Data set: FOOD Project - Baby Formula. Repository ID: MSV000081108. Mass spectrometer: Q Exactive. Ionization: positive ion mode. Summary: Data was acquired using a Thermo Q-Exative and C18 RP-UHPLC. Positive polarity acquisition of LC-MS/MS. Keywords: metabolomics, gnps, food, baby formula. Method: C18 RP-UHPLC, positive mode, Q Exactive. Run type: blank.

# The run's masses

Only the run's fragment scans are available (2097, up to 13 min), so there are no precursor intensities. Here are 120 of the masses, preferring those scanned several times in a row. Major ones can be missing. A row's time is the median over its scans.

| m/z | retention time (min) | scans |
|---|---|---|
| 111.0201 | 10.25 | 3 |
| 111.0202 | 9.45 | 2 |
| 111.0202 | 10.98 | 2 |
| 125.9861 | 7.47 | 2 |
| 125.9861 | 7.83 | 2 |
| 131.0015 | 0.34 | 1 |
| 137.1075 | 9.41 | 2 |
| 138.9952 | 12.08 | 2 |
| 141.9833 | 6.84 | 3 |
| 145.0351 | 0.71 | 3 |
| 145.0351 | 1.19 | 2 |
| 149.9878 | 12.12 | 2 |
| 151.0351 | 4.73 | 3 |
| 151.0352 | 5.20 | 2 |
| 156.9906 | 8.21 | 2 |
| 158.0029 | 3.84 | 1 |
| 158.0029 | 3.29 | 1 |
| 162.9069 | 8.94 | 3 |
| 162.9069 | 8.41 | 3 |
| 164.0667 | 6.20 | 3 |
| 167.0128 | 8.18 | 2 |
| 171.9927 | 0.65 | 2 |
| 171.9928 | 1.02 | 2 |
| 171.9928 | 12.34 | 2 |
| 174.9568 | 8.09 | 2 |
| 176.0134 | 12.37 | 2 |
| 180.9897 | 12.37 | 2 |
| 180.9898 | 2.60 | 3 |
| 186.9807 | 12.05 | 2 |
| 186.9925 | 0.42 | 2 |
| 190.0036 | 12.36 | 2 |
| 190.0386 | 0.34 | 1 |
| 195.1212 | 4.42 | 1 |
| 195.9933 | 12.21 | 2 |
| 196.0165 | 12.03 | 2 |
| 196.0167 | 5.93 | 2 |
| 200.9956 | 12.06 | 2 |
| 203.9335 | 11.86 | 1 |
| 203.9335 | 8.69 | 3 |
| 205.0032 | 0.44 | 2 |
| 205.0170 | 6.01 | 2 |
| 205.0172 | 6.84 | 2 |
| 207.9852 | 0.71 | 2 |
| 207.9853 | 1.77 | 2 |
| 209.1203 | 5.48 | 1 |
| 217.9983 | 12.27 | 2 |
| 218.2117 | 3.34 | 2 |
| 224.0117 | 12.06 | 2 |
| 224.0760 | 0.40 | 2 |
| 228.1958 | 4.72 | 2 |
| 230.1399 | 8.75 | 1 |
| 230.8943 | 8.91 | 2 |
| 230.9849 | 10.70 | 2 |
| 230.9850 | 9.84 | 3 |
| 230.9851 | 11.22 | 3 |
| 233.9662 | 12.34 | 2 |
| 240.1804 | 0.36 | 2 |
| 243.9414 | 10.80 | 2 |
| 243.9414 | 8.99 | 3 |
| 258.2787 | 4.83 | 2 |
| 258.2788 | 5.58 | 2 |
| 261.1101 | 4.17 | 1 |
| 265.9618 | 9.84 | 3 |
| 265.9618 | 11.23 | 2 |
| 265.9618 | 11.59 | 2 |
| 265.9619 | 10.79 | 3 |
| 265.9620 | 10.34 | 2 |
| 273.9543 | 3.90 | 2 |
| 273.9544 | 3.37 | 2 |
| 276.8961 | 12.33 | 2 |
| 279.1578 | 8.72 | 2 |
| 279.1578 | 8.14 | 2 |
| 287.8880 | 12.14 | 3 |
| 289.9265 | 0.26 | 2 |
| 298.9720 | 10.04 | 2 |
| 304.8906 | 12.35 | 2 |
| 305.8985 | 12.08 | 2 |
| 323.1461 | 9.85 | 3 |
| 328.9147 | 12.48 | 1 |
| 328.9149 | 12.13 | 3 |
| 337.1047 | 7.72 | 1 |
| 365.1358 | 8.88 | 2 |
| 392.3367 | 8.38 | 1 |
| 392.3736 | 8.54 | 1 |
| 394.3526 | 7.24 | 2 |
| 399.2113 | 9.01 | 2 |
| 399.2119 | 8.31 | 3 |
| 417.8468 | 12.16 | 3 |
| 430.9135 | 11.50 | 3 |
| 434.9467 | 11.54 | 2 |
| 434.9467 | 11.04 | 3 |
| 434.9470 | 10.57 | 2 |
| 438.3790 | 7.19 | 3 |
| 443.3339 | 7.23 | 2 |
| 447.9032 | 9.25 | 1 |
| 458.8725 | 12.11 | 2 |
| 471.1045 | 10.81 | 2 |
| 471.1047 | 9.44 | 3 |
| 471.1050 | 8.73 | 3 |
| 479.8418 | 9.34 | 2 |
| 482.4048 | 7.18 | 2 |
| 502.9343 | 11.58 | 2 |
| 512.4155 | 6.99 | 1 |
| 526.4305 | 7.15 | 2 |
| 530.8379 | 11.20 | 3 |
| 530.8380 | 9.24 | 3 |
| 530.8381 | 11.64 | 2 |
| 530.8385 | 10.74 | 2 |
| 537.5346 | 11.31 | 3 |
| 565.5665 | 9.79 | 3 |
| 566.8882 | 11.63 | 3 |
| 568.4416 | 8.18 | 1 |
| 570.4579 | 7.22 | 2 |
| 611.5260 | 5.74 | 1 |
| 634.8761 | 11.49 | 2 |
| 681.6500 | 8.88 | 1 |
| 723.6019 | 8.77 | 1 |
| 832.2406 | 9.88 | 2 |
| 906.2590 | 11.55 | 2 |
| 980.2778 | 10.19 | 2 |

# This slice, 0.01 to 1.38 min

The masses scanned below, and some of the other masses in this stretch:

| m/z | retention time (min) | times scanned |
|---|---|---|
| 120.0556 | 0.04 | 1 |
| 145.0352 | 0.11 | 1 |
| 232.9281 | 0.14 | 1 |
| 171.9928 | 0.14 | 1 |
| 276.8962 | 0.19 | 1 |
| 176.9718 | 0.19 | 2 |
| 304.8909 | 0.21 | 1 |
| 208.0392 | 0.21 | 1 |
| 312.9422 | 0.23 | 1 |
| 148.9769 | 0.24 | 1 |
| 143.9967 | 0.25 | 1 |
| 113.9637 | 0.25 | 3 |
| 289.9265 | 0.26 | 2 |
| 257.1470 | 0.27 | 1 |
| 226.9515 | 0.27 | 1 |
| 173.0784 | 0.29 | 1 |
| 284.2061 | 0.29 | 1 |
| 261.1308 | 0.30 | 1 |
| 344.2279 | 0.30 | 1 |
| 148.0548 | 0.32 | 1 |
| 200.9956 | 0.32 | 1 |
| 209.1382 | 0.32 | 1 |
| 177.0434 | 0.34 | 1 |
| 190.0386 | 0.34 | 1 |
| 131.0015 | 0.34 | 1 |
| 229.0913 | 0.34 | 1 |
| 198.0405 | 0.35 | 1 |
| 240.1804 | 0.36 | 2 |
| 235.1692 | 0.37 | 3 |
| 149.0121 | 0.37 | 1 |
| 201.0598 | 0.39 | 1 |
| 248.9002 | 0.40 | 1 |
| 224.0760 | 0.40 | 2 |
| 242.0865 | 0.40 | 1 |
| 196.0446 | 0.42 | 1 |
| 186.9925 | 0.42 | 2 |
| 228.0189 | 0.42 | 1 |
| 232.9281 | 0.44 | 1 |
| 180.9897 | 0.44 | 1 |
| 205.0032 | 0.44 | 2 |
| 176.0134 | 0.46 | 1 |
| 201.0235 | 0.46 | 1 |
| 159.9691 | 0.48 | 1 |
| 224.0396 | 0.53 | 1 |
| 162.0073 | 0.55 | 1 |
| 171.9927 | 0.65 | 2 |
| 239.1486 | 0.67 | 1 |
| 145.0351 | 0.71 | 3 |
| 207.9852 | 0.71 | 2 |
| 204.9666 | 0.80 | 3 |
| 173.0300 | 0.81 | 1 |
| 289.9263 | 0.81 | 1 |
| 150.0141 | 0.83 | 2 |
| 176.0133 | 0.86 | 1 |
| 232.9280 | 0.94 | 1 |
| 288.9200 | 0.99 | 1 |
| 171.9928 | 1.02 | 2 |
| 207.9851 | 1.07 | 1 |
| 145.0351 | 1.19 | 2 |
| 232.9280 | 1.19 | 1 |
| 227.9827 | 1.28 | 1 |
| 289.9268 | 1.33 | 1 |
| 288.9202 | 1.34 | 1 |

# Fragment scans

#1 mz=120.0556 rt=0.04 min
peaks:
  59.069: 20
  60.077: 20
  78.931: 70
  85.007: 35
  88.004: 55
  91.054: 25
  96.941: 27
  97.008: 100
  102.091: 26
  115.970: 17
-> Ion formula probably C6H6N3+. This spectrum alone may not be enough to confirm it.

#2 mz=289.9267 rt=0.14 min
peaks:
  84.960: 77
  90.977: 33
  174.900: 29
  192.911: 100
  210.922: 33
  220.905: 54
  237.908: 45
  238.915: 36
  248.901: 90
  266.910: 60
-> Reads as inorganic or metal-containing ion.

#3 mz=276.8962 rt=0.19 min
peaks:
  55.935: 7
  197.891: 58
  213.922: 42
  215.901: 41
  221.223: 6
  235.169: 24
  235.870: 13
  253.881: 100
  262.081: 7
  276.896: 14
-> Reads as inorganic or metal-containing ion.

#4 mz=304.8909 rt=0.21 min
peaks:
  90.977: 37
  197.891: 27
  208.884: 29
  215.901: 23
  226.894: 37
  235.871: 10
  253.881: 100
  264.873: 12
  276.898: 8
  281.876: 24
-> Reads as inorganic or metal-containing ion.

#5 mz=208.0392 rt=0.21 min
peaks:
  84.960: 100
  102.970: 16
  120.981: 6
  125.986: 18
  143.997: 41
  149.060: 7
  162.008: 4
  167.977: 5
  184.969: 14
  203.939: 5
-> Probably not a sample metabolite as such: calcium adduct ion, CaC7H10N3O2+.

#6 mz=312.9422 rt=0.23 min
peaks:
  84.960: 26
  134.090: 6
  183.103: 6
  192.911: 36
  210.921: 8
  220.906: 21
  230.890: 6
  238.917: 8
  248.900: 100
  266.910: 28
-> Reads as inorganic or metal-containing ion.

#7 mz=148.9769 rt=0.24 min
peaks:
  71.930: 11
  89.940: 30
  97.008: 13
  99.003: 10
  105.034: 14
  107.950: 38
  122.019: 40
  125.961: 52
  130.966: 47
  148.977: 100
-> Probably not a sample metabolite as such: iron adduct ion, FeC2H7NO3+.

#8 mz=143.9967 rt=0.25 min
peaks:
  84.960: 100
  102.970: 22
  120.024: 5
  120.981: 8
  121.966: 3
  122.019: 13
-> Reads as inorganic or metal-containing ion.

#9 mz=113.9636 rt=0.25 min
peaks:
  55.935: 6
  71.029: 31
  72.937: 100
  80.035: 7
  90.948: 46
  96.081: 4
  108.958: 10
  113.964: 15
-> Probably not a sample metabolite as such: iron adduct ion, FeC2H4NO+.

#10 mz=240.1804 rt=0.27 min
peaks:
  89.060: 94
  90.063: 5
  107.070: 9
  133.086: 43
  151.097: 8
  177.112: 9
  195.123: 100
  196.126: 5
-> [M+NH4]+ of C10H22O5, probably 3,6,9,12-Tetraoxatetradecan-1-ol, CCOCCOCCOCCOCCO. Class: Organooxygen compounds.
Peaks:
- 89.060: C4H9O2+
- 107.070: C4H11O3+
- 151.097: C6H15O4+ (loss of C4H11NO)
- 177.112: C8H17O4+
- 195.123: C8H19O5+ (loss of C2H7N)
Candidates for C10H22O5 [M+NH4]+, with the chance of each:
- 3,6,9,12-Tetraoxatetradecan-1-ol, CCOCCOCCOCCOCCO 0.73
- other 0.27

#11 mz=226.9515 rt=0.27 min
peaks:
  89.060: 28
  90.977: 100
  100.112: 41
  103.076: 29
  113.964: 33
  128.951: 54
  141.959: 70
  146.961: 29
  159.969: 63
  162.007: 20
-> No confident formula. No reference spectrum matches.

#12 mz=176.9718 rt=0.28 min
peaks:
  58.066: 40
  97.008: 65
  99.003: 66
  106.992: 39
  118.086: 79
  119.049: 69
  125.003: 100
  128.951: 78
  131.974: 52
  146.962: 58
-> Probably not a sample metabolite as such: iron adduct ion, FeC3H7NO4+.

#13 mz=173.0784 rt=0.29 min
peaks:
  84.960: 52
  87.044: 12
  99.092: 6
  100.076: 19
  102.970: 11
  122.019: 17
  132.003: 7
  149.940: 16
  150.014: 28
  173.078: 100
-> Ion formula probably C6H14NaO4+. This spectrum alone may not be enough to confirm it. Much of the strong signal is not assigned to this ion.

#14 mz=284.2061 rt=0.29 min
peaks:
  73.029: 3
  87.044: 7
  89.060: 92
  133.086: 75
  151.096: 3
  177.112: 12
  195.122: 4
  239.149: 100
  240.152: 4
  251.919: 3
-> [M+NH4]+ of C12H26O6; best candidate, uncertain: 3,6,9,12,15-Pentaoxaheptadecan-1-ol, CCOCCOCCOCCOCCOCCO. Class: Organooxygen compounds.
Peaks:
- 87.044: C4H7O2+
- 89.060: C4H9O2+
- 133.086: C6H13O3+
- 195.122: C8H19O5+ (loss of C4H11NO)
- 239.149: C10H23O6+ (loss of C2H7N)
Candidates for C12H26O6 [M+NH4]+, with the chance of each:
- 3,6,9,12,15-Pentaoxaheptadecan-1-ol, CCOCCOCCOCCOCCOCCO 0.55
- other 0.45

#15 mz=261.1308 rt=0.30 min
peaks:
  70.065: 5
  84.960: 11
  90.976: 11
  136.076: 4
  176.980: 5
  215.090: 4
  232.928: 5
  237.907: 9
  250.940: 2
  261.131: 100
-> Neutral losses: C2H6O to 215.090. No confident formula. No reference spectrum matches.

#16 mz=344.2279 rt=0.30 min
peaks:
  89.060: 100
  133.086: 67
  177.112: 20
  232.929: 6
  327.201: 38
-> heptaethylene glycol, OCCOCCOCCOCCOCCOCCOCCO or a close isomer (C14H30O8, [M+NH4]+).
Peaks:
- 89.060: C4H9O2+
- 133.086: C6H13O3+
- 177.112: C8H17O4+
- 327.201: C14H31O8+ (loss of NH3)
Candidates for C14H30O8 [M+NH4]+, with the chance of each:
- heptaethylene glycol, OCCOCCOCCOCCOCCOCCOCCO 0.48
- other 0.52

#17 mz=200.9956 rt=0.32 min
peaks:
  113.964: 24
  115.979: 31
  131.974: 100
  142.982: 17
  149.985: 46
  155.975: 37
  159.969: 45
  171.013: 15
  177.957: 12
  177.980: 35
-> Reads as inorganic or metal-containing ion.

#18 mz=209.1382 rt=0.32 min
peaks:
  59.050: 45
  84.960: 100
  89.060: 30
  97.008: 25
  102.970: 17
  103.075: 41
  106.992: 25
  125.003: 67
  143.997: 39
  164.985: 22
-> Ion formula probably C9H21O5+. Much of the strong signal is not assigned to this ion.

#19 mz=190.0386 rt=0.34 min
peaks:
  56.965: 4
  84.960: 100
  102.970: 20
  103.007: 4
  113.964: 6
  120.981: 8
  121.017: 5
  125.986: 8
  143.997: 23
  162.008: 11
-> Probably not a sample metabolite as such: calcium adduct ion, CaC5H12NO4+.

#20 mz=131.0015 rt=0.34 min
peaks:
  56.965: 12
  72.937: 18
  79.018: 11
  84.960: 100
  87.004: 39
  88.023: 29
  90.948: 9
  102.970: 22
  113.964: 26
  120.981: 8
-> Neutral losses: C2H4 to 102.970, C2H6O to 84.960. No confident formula. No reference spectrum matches.

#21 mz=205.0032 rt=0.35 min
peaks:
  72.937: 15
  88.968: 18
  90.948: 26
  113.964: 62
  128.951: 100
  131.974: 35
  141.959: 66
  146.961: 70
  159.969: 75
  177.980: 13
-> Reads as inorganic or metal-containing ion.

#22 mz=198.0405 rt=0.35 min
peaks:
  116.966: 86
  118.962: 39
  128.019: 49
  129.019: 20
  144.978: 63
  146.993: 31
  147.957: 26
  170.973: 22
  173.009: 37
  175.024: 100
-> No confident formula. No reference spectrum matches.

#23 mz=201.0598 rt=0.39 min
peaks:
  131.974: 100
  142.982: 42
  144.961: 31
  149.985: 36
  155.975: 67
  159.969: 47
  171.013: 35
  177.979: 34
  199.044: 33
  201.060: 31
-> Reads as inorganic or metal-containing ion.

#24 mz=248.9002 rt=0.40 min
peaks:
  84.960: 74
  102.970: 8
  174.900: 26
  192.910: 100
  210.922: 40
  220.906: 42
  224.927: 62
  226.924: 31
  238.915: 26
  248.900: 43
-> Reads as inorganic or metal-containing ion.

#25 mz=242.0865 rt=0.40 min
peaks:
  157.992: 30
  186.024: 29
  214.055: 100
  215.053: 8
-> Neutral losses: C2H4 to 214.055, C4H8 to 186.024. No confident formula. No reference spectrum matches.

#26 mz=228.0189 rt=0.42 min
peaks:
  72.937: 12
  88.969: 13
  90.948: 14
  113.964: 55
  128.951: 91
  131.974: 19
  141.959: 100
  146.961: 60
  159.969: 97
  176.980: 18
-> Reads as inorganic or metal-containing ion.

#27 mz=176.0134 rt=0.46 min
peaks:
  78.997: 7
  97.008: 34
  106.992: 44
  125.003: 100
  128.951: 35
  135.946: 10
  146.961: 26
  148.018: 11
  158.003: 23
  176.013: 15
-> Neutral losses: H2O to 158.003, CO to 148.018. No confident formula. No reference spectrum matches.

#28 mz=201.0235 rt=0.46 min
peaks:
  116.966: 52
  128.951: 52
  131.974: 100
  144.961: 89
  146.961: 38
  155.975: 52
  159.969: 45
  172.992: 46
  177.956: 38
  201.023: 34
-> Reads as inorganic or metal-containing ion.

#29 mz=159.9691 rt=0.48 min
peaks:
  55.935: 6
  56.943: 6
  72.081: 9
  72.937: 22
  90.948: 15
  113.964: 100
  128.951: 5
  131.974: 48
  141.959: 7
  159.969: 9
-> Reads as inorganic or metal-containing ion.

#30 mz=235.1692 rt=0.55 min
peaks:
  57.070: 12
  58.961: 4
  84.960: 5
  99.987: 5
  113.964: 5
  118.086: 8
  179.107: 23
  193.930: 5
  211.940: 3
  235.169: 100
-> [M+H]+ of C15H22O2, probably 3,5-Ditert-butyl-4-hydroxybenzaldehyde, CC(C)(C)c1cc(C=O)cc(C(C)(C)C)c1O.

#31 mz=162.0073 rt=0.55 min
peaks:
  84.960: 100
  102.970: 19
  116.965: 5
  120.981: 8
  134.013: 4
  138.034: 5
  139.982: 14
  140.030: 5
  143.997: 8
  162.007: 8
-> Reads as inorganic or metal-containing ion.

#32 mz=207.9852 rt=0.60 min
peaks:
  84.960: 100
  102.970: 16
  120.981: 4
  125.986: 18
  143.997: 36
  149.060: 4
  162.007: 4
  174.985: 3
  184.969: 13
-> Reads as inorganic or metal-containing ion.

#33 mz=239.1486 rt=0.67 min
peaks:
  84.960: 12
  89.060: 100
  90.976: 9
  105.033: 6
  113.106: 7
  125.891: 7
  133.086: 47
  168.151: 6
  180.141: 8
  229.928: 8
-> [M+H]+ of C10H22O6; best candidate, uncertain: pentaethylene glycol, OCCOCCOCCOCCOCCO.
Peaks:
- 89.060: C4H9O2+
- 105.033: C7H5O+
- 133.086: C6H13O3+
Candidates for C10H22O6 [M+H]+, with the chance of each:
- pentaethylene glycol, OCCOCCOCCOCCOCCO 0.56
- other 0.44

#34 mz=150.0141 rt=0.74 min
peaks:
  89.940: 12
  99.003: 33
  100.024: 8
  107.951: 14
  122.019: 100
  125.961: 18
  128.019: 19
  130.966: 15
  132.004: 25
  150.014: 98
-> Neutral losses: H2O to 132.004, CO to 122.019. No confident formula. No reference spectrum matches.

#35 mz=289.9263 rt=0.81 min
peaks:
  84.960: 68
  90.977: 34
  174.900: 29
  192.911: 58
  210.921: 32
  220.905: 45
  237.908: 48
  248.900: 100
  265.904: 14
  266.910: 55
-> Reads as inorganic or metal-containing ion.

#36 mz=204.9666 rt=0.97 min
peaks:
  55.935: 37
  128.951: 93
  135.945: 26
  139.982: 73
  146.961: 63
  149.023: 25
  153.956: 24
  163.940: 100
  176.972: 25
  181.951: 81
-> Reads as inorganic or metal-containing ion.

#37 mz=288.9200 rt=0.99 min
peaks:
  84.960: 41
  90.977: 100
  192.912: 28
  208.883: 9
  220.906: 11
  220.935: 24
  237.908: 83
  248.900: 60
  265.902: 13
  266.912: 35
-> Reads as inorganic or metal-containing ion.

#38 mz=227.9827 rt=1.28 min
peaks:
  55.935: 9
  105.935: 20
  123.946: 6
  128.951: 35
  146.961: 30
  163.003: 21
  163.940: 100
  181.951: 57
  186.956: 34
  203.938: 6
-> Reads as inorganic or metal-containing ion.

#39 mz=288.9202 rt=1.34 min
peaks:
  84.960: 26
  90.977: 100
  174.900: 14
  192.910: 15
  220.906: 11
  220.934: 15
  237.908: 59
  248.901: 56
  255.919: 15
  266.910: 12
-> Reads as inorganic or metal-containing ion.

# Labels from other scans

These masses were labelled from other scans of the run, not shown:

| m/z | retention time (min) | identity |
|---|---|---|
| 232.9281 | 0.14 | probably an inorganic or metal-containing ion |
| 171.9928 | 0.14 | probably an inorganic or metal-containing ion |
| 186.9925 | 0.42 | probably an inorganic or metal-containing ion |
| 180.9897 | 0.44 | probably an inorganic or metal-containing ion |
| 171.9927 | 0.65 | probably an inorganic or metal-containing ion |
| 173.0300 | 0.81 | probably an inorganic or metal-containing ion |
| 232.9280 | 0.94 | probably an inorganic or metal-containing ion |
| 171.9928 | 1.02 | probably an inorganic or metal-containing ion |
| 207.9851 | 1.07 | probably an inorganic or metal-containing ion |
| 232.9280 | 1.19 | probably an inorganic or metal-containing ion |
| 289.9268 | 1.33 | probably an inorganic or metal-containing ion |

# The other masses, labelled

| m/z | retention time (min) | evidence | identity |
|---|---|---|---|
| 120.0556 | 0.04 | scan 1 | tentatively C6H6N3+ |
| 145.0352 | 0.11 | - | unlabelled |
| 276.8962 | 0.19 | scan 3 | probably an inorganic or metal-containing ion |
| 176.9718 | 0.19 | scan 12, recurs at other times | probably an iron adduct ion (perhaps background, or a peak's tail) |
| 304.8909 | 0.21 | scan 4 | probably an inorganic or metal-containing ion |
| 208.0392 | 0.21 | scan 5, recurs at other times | probably a calcium adduct ion (perhaps background, or a peak's tail) |
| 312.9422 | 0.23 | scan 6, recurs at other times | probably an inorganic or metal-containing ion (perhaps background, or a peak's tail) |
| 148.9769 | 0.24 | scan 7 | probably an iron adduct ion |
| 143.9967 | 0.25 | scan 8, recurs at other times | probably an inorganic or metal-containing ion (perhaps background, or a peak's tail) |
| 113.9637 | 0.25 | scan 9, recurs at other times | probably an iron adduct ion (perhaps background, or a peak's tail) |
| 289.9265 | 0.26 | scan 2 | probably an inorganic or metal-containing ion |
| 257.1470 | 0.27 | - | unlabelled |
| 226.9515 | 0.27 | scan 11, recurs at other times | unlabelled (perhaps background, or a peak's tail) |
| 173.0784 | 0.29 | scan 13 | tentatively C6H14NaO4+ (the spectrum may be mixed) |
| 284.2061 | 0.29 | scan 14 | tentatively 3,6,9,12,15-Pentaoxaheptadecan-1-ol, C12H26O6 [M+NH4]+, usually a lab contaminant |
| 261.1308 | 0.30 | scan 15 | unlabelled |
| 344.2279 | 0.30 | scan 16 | heptaethylene glycol or an isomer, C14H30O8 [M+NH4]+, usually a lab contaminant |
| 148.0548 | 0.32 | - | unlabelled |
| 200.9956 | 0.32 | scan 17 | probably an inorganic or metal-containing ion |
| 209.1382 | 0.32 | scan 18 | tentatively C9H21O5+ (the spectrum may be mixed) |
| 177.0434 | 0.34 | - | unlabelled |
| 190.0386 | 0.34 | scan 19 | probably a calcium adduct ion |
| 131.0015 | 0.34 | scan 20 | unlabelled |
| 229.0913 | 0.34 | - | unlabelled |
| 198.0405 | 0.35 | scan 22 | unlabelled |
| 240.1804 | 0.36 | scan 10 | likely 3,6,9,12-Tetraoxatetradecan-1-ol, C10H22O5 [M+NH4]+, usually a lab contaminant |
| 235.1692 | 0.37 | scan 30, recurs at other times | likely 3,5-Ditert-butyl-4-hydroxybenzaldehyde, C15H22O2 [M+H]+, usually a lab contaminant (perhaps background, or a peak's tail) |
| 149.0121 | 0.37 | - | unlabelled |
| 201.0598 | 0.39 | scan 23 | probably an inorganic or metal-containing ion |
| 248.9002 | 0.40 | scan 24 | probably an inorganic or metal-containing ion |
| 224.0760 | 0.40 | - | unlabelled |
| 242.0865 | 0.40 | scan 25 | unlabelled |
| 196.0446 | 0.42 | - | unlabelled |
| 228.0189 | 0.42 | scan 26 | probably an inorganic or metal-containing ion |
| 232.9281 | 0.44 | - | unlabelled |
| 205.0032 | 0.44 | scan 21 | probably an inorganic or metal-containing ion |
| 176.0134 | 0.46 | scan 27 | unlabelled |
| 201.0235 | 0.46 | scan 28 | probably an inorganic or metal-containing ion |
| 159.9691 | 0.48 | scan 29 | probably an inorganic or metal-containing ion |
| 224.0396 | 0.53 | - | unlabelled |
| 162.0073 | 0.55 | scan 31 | probably an inorganic or metal-containing ion |
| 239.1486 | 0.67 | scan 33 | tentatively pentaethylene glycol, C10H22O6 [M+H]+, usually a lab contaminant |
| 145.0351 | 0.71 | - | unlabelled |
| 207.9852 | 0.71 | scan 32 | probably an inorganic or metal-containing ion |
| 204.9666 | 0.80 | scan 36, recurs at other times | probably an inorganic or metal-containing ion (perhaps background, or a peak's tail) |
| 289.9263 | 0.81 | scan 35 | probably an inorganic or metal-containing ion |
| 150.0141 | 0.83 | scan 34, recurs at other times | unlabelled (perhaps background, or a peak's tail) |
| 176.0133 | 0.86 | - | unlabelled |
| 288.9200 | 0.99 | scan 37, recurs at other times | probably an inorganic or metal-containing ion (perhaps background, or a peak's tail) |
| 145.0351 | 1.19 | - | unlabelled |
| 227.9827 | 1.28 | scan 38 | probably an inorganic or metal-containing ion |
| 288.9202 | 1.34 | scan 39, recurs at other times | probably an inorganic or metal-containing ion (perhaps background, or a peak's tail) |